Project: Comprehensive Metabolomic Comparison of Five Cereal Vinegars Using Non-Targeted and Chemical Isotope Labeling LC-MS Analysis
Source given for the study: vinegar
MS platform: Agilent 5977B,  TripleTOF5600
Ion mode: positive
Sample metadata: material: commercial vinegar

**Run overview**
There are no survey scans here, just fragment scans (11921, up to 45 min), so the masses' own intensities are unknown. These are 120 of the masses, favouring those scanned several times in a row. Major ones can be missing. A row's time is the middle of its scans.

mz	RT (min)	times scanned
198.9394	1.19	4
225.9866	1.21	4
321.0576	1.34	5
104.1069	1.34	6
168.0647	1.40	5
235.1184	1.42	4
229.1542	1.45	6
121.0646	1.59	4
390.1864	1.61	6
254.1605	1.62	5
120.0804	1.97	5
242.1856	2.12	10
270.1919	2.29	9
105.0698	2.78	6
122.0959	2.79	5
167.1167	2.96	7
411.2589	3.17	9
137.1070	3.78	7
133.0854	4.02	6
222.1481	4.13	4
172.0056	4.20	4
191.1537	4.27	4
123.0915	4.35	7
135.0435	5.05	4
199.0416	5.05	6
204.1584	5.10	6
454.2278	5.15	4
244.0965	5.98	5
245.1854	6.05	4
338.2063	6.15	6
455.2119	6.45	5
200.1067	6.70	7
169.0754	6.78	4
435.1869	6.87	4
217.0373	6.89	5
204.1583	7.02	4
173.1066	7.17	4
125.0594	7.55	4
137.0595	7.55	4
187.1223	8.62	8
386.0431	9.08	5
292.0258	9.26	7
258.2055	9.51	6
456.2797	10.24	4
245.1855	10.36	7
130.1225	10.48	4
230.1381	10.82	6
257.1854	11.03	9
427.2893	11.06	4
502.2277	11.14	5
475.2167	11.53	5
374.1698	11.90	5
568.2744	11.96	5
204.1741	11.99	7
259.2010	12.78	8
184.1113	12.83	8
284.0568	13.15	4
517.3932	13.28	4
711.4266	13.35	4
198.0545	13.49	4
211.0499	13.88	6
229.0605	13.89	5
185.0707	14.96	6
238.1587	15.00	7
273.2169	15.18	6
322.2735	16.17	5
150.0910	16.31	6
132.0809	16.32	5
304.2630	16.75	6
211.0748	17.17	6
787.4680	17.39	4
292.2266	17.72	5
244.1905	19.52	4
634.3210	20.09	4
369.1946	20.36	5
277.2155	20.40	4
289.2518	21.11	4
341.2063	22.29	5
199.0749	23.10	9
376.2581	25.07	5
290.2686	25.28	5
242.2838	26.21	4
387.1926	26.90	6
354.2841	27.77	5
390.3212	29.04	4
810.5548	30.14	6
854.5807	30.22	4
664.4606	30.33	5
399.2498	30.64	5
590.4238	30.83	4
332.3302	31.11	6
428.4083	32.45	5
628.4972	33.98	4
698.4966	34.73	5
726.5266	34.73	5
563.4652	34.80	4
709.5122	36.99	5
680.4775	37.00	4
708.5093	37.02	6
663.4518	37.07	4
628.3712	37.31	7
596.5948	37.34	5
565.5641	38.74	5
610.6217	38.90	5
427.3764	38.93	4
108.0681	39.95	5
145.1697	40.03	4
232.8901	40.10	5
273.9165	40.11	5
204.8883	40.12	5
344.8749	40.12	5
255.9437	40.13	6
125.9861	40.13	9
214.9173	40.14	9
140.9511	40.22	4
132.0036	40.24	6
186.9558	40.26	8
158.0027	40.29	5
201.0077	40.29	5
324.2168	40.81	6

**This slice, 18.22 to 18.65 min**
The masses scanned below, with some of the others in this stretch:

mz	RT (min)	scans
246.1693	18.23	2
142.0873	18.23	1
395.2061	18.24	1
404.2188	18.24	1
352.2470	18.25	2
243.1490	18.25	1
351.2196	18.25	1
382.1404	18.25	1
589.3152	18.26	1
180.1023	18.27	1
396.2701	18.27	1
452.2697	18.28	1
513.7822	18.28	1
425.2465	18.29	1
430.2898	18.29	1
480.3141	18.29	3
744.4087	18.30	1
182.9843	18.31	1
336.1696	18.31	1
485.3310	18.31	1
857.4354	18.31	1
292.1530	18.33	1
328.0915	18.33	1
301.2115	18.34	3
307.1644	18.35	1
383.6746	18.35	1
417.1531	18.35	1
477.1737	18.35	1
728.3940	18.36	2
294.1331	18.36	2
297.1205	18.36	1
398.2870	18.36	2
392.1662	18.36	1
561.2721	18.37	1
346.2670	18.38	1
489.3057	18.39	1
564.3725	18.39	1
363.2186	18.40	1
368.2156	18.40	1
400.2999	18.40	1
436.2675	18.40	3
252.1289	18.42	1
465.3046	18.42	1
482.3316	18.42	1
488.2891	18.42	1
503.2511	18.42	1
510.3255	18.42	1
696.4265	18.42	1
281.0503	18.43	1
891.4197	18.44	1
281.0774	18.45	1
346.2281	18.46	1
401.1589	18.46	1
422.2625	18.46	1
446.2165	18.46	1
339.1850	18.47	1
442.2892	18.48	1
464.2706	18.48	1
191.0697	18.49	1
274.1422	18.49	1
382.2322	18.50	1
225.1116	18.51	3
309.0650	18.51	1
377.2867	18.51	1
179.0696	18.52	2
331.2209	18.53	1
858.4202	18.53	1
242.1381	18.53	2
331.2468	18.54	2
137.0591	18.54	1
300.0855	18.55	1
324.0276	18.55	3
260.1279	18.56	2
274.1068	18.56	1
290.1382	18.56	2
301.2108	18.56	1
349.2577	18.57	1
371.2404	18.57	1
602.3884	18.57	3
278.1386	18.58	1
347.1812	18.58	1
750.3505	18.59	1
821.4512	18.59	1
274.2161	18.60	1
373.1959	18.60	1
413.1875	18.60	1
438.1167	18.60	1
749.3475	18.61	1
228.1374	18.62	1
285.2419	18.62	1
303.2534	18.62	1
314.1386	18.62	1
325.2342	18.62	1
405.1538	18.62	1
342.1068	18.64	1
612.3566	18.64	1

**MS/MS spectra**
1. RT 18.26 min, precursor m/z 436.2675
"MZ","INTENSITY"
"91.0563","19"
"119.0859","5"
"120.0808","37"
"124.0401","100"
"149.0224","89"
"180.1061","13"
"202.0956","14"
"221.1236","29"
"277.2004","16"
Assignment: Fragments with one fitting formula: 124.0401 C6H6NO2+, 120.0808 C8H10N+, 119.0859 C9H11+. Commonly read as 120.0808 (phenylalanine immonium), though other structures fit.

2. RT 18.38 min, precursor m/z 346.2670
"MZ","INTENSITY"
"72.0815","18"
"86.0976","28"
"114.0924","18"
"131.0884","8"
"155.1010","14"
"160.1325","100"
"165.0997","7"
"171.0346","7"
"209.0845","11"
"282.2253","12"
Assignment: Fragments with one fitting formula: 114.0924 C6H12NO+, 86.0976 C5H12N+, 72.0815 C4H10N+. Commonly read as 86.0976 (leucine or isoleucine immonium), though other structures fit.

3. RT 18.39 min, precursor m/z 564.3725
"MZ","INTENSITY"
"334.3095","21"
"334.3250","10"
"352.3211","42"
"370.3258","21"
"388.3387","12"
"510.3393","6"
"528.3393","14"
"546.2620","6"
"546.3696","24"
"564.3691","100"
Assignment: No confident match or formula.

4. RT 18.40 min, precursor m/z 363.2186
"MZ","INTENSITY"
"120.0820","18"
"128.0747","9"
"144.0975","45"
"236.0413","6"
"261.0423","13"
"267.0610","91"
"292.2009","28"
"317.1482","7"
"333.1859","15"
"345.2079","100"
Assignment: Tentatively Viminol, CCC(C)N(CC(O)c1cccn1Cc1ccccc1Cl)C(C)CC (C21H31ClN2O, [M+H]+).

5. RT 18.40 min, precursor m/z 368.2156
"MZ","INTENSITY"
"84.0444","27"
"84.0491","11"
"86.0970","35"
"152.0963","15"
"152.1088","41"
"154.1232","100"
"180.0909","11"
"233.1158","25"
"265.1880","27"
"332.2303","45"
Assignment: Fragments with one fitting formula: 154.1232 C9H16NO+, 86.0970 C5H12N+, 84.0444 C4H6NO+. Commonly read as 86.0970 (leucine or isoleucine immonium), 84.0444 (glutamate or glutamine fragment), though other structures fit.

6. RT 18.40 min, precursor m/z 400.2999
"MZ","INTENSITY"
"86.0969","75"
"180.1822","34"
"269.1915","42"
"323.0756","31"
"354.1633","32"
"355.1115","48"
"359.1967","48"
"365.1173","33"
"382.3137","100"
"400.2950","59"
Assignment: Fragments with one fitting formula: 86.0969 C5H12N+. Commonly read as 86.0969 (leucine or isoleucine immonium), though other structures fit.

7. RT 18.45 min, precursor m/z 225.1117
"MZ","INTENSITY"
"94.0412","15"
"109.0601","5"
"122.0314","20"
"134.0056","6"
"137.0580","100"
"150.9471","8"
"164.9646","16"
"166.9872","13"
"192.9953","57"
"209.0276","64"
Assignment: Tentative composition C12H17O4+. This spectrum alone may not be enough to confirm it. Much of the strong signal is not assigned to this ion.

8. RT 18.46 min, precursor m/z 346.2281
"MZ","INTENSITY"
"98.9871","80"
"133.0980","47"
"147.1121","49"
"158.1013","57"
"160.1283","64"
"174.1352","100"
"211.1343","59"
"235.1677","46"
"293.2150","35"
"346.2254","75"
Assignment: Fragments with one fitting formula: 147.1121 C6H15N2O2+.

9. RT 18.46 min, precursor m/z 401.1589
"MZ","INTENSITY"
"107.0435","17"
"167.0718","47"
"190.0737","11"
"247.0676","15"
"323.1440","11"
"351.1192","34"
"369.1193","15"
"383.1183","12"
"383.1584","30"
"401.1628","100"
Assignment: Tentative composition C22H25O7+. This spectrum alone may not be enough to confirm it.

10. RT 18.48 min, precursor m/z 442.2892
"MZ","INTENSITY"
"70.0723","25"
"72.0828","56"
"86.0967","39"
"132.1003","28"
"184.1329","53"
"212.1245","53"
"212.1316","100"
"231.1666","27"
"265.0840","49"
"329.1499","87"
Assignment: Fragments with one fitting formula: 86.0967 C5H12N+. Commonly read as 86.0967 (leucine or isoleucine immonium), though other structures fit.

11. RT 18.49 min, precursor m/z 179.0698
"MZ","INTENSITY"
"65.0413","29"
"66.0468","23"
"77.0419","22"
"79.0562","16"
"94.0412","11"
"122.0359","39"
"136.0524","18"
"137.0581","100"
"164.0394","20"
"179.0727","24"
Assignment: Tentative composition C10H11O3+. This spectrum alone may not be enough to confirm it. Much of the strong signal is not assigned to this ion.

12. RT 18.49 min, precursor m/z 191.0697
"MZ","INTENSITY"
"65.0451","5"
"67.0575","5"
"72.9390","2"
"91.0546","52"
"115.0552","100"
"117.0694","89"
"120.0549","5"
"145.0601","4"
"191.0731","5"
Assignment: Ion formula C11H11O3+; adduct and structure open.
Peak formulas, by exact mass:
  91.0546: C7H7+
  115.0552: C9H7+ (loss of C2H4O3)
  117.0694: C9H9+ (loss of C2H2O3)

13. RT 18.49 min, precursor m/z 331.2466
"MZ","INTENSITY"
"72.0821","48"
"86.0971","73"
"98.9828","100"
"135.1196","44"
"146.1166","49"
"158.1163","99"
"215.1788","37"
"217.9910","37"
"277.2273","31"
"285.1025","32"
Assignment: Fragments with one fitting formula: 86.0971 C5H12N+. Commonly read as 86.0971 (leucine or isoleucine immonium), though other structures fit.

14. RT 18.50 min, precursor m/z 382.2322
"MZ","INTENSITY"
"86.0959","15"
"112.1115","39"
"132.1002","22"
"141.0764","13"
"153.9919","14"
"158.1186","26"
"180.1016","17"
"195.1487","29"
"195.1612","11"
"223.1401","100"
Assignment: Tentative composition C19H32N3O5+.
Peak formulas, by exact mass:
  86.0959: C5H12N+
  112.1115: C7H14N+
  158.1186: C8H16NO2+
  180.1016: C10H14NO2+
  195.1487: C11H19N2O+

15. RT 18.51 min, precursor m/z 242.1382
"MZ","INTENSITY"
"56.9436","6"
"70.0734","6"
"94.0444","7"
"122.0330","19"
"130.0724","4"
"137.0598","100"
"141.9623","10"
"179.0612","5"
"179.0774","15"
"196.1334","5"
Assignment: Ion formula C12H20NO4+; adduct and structure open. This ion alone may not settle the call.
Peak formulas, by exact mass:
  137.0598: C8H9O2+
  196.1334: C11H18NO2+ (loss of CH2O2)

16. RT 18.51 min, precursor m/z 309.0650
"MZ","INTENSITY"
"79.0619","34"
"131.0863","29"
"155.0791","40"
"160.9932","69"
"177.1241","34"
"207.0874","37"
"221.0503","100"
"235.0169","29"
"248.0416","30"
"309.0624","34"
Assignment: Fragments with one fitting formula: 131.0863 C10H11+.

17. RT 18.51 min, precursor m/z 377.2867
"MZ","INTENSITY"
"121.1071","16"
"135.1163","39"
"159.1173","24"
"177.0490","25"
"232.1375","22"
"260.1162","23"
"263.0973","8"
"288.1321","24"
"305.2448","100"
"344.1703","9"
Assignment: Fragments with one fitting formula: 159.1173 C12H15+, 135.1163 C10H15+.

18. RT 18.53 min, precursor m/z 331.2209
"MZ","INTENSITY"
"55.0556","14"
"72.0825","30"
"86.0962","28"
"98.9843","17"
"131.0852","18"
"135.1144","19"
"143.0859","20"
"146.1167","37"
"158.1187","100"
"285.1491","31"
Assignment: Fragments with one fitting formula: 143.0859 C11H11+, 131.0852 C10H11+, 86.0962 C5H12N+. Commonly read as 86.0962 (leucine or isoleucine immonium), though other structures fit.

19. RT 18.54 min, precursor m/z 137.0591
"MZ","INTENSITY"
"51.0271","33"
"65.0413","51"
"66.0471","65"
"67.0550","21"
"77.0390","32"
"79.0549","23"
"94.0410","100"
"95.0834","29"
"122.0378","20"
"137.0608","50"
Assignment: Tentative composition C8H9O2+. May be an in-source fragment.
Peak formulas, by exact mass:
  67.0550: C5H7+ (loss of C3H2O2)
  77.0390: C6H5+ (loss of C2H4O2)
  79.0549: C6H7+ (loss of C2H2O2)
  94.0410: C6H6O+•
  137.0608: precursor

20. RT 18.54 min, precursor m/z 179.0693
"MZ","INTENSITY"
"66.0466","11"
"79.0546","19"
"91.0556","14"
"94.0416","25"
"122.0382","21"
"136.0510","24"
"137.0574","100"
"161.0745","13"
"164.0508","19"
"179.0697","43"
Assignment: Fragments with one fitting formula: 79.0546 C6H7+.

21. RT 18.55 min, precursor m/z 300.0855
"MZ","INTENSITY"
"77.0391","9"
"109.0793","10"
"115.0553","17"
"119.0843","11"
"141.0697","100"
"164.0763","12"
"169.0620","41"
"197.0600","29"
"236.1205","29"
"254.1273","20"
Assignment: Fragments with one fitting formula: 141.0697 C11H9+, 115.0553 C9H7+, 77.0391 C6H5+.

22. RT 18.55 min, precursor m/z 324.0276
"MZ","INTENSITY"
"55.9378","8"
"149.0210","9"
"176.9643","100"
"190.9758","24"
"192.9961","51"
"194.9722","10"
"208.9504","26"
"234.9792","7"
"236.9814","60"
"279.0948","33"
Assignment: Reads as inorganic or metal-containing ion.

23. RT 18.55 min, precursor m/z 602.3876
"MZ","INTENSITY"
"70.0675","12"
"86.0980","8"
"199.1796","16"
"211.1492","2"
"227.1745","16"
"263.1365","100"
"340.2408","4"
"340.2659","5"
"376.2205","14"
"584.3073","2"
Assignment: Ion C32H52N5O6+, likely [M+H]+ of C32H51N5O6; structure open.
Peak formulas, by exact mass:
  340.2659: C23H34NO+
  376.2205: C15H30N5O6+

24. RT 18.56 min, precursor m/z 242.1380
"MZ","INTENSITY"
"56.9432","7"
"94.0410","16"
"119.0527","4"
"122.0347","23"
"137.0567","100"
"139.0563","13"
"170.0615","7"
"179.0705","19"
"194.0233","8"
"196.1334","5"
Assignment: Ion formula C12H20NO4+; adduct and structure open. This ion alone may not settle the call. Much of the strong signal is not assigned to this ion.

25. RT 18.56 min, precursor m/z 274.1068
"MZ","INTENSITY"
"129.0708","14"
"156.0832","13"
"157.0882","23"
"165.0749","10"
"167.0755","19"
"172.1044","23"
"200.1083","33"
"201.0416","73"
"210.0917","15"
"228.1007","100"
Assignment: Ion C15H16NO4+, likely [M+H]+ of C15H15NO4; structure open.
Chance of each structure for C15H15NO4 [M+H]+:
  3-[1-(carboxymethyl)-5-phenyl-2-pyrrolyl]propanoic acid, O=C(O)CCc1ccc(-c2ccccc2)n1CC(=O)O (10%)
  not listed (90%)
Peak formulas, by exact mass:
  129.0708: C10H9+
  157.0882: C11H11N+•
  200.1083: C13H14NO+ (loss of C2H2O3)
  201.0416: C11H7NO3+•
  210.0917: C14H12NO+ (loss of CH2O2 + H2O)
  228.1007: C14H14NO2+ (loss of CH2O2)

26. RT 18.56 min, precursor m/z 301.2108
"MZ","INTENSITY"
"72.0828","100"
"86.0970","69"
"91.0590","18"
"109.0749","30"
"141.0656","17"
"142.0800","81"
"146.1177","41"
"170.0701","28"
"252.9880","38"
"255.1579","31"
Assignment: Fragments with one fitting formula: 141.0656 C6H9N2O2+, 86.0970 C5H12N+. Commonly read as 86.0970 (leucine or isoleucine immonium), though other structures fit.

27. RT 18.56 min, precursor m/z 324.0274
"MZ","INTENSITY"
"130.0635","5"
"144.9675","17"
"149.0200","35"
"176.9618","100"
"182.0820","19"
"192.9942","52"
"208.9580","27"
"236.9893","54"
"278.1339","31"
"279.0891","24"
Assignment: Reads as inorganic or metal-containing ion. This scan alone may not settle the call.

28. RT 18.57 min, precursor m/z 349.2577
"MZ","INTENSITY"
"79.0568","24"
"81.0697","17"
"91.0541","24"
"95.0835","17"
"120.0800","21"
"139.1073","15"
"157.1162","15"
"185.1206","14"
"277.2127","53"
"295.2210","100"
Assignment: Fragments with one fitting formula: 91.0541 C7H7+, 81.0697 C6H9+. Commonly read as 91.0541 (benzyl or tropylium), though other structures fit.

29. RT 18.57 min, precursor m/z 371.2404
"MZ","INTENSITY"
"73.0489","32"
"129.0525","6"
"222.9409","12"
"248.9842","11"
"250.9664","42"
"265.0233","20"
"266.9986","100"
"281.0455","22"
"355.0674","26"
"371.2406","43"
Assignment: Reads as siloxane background ion.

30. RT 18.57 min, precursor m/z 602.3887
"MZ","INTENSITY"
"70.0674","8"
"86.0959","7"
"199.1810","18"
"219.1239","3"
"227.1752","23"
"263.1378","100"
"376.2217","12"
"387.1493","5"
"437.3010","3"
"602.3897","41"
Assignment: Ion C32H52N5O6+, likely [M+H]+ of C32H51N5O6; structure open. Likely class: Polypeptides.
Peak formulas, by exact mass:
  86.0959: C5H12N+
  199.1810: C11H23N2O+
  227.1752: C12H23N2O2+
  602.3897: precursor

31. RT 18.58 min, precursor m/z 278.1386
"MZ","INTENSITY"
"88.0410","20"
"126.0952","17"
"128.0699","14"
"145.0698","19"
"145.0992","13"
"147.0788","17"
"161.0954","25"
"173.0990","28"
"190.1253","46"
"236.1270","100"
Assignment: Ion C15H20NO4+, likely [M+H]+ of C15H19NO4; structure open.

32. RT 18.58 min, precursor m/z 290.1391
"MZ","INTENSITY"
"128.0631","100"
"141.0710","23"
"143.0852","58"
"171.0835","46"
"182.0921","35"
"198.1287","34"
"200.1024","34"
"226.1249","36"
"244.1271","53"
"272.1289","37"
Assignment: Precursor loses H2O to 272.1289, CH2O2 + H2O to 226.1249. Fragments with one fitting formula: 143.0852 C11H11+, 141.0710 C11H9+.

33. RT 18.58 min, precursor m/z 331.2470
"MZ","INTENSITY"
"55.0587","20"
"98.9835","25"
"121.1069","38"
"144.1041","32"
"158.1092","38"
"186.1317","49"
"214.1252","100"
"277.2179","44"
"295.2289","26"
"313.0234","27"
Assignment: Tentative composition C18H35O5+. This ion alone may not settle the call. Much of the strong signal is not assigned to this ion.

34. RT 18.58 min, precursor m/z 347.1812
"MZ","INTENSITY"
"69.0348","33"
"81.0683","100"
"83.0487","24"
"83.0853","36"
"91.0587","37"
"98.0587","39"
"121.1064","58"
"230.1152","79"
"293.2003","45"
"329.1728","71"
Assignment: Precursor loses H2O to 329.1728. Fragments with one fitting formula: 83.0853 C6H11+.

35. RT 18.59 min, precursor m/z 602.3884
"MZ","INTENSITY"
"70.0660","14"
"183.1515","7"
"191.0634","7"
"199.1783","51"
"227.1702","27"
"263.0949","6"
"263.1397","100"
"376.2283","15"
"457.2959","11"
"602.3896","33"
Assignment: Ion C32H52N5O6+, likely [M+H]+ of C32H51N5O6; structure open.
Peak formulas, by exact mass:
  70.0660: C4H8N+
  263.1397: C14H19N2O3+
  602.3896: precursor

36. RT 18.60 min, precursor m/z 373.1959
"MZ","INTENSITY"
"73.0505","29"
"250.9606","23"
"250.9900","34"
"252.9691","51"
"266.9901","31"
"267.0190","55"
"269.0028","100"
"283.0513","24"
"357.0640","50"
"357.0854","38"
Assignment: Tentative composition C20H30NaO5+. This ion alone may not settle the call. Much of the strong signal is not assigned to this ion.

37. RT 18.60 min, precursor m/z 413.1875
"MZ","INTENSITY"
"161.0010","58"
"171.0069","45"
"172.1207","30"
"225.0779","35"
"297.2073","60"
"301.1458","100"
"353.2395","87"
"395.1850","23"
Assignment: Tentatively Cinalukast, CCC(CC)(CC(=O)Nc1cccc(C=Cc2nc(C3CCC3)cs2)c1)C(=O)O (C23H28N2O3S, [M+H]+).
Peak formulas, by exact mass:
  161.0010: C4H5N2O3S+
  225.0779: C14H11NO2+•
  297.2073: C20H27NO+•
  301.1458: C21H19NO+•

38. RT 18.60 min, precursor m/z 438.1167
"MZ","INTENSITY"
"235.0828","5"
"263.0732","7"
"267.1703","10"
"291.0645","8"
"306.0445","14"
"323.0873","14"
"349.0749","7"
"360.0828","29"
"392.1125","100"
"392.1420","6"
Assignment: Precursor loses CH2O2 to 392.1125. Candidate ion formulas, none certain: C15H24N3O10S+ 0.31.

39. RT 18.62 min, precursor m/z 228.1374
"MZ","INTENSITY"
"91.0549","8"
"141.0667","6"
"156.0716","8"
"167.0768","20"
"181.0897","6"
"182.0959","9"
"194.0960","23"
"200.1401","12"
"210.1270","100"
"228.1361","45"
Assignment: Ion C15H18NO+, likely [M+H]+ of C15H17NO; structure open.
Peak formulas, by exact mass:
  91.0549: C7H7+
  182.0959: C13H12N+ (loss of C2H6O)
  194.0960: C14H12N+
  210.1270: C15H16N+ (loss of H2O)
  228.1361: precursor

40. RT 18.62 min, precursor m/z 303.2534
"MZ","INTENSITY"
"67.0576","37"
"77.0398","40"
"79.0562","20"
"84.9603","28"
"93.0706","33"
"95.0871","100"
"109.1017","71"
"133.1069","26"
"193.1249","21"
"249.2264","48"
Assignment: Fragments with one fitting formula: 93.0706 C7H9+.

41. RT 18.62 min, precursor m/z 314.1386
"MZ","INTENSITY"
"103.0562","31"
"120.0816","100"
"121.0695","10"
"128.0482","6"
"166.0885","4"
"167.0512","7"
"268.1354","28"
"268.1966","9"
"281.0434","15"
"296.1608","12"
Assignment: Precursor loses CH2O2 to 268.1354. Fragments with one fitting formula: 120.0816 C8H10N+. Commonly read as 120.0816 (phenylalanine immonium), though other structures fit.

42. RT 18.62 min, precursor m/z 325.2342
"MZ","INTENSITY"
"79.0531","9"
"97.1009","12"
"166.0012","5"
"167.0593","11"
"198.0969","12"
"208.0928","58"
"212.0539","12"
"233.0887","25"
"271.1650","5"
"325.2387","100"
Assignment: Fragments with one fitting formula: 97.1009 C7H13+.

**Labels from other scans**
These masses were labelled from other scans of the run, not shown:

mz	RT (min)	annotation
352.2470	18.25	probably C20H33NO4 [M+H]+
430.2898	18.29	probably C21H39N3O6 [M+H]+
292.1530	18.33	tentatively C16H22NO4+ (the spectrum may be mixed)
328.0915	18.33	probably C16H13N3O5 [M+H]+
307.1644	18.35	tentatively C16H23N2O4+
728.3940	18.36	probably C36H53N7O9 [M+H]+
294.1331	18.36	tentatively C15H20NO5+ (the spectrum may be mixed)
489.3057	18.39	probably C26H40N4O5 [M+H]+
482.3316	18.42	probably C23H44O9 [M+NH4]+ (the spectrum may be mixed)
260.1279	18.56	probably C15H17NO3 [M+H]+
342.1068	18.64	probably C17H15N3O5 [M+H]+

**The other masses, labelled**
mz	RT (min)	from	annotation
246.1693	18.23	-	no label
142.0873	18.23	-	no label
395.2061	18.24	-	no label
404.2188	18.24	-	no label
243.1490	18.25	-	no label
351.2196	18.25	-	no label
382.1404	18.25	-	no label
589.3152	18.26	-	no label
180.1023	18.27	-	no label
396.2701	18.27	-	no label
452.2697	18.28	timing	probably [M+Na]+ of the molecule that gives 430.2898 (C21H39N3O6)
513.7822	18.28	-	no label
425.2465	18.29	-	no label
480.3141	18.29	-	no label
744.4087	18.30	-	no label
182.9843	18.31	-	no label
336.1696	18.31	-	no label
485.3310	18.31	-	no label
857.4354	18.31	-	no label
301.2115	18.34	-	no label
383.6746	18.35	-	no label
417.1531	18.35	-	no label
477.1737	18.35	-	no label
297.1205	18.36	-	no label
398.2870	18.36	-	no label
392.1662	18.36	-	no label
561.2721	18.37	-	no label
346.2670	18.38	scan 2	no label
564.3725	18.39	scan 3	no label
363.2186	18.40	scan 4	tentatively Viminol, C21H31ClN2O [M+H]+
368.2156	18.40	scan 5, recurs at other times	no label (perhaps background, or a peak's tail)
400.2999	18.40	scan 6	no label
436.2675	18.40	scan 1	no label
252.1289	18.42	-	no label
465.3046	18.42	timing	probably [M+H]+ of the molecule that gives 482.3316 (C23H44O9)
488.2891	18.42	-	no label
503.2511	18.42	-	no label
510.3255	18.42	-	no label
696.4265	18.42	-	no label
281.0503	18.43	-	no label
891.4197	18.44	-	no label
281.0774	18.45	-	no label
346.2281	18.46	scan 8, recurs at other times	no label (perhaps background, or a peak's tail)
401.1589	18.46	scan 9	tentatively C22H25O7+
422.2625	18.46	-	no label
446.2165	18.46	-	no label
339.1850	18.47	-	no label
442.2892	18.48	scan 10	no label
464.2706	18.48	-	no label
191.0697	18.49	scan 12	C11H11O3+
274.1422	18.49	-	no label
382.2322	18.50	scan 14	tentatively C19H32N3O5+
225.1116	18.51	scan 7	tentatively C12H17O4+ (the spectrum may be mixed)
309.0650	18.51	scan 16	no label
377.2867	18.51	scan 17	no label
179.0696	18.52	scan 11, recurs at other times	tentatively C10H11O3+ (the spectrum may be mixed) (perhaps background, or a peak's tail)
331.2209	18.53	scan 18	no label
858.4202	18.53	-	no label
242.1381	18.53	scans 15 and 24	probably C12H20NO4+
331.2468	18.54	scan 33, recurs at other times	tentatively C18H35O5+ (the spectrum may be mixed) (perhaps background, or a peak's tail)
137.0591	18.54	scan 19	tentatively C8H9O2+
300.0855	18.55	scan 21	no label
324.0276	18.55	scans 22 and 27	probably an inorganic or metal-containing ion
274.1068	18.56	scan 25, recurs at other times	probably C15H15NO4 [M+H]+ (perhaps background, or a peak's tail)
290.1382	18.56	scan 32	no label
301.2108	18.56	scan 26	no label
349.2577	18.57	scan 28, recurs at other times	no label (perhaps background, or a peak's tail)
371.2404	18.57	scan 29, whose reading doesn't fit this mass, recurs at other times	no label (perhaps background, or a peak's tail)
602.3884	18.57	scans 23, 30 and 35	probably C32H51N5O6 [M+H]+
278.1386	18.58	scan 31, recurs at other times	probably C15H19NO4 [M+H]+ (perhaps background, or a peak's tail)
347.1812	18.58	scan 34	no label
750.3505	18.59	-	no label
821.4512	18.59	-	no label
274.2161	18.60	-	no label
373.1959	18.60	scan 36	tentatively C20H30NaO5+ (the spectrum may be mixed)
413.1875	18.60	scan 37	tentatively Cinalukast, C23H28N2O3S [M+H]+
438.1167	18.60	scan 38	no label
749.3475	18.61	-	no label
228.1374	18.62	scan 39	probably C15H17NO [M+H]+
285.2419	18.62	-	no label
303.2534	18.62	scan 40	no label
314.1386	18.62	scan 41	no label
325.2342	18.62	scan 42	no label
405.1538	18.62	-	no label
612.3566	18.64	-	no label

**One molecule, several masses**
- At 18.29 min, 2 masses probably come from one molecule, C21H39N3O6: 430.2898 [M+H]+ and 452.2697 [M+Na]+.
- At 18.42 min, 2 masses probably come from one molecule, C23H44O9: 482.3316 [M+NH4]+ and 465.3046 [M+H]+.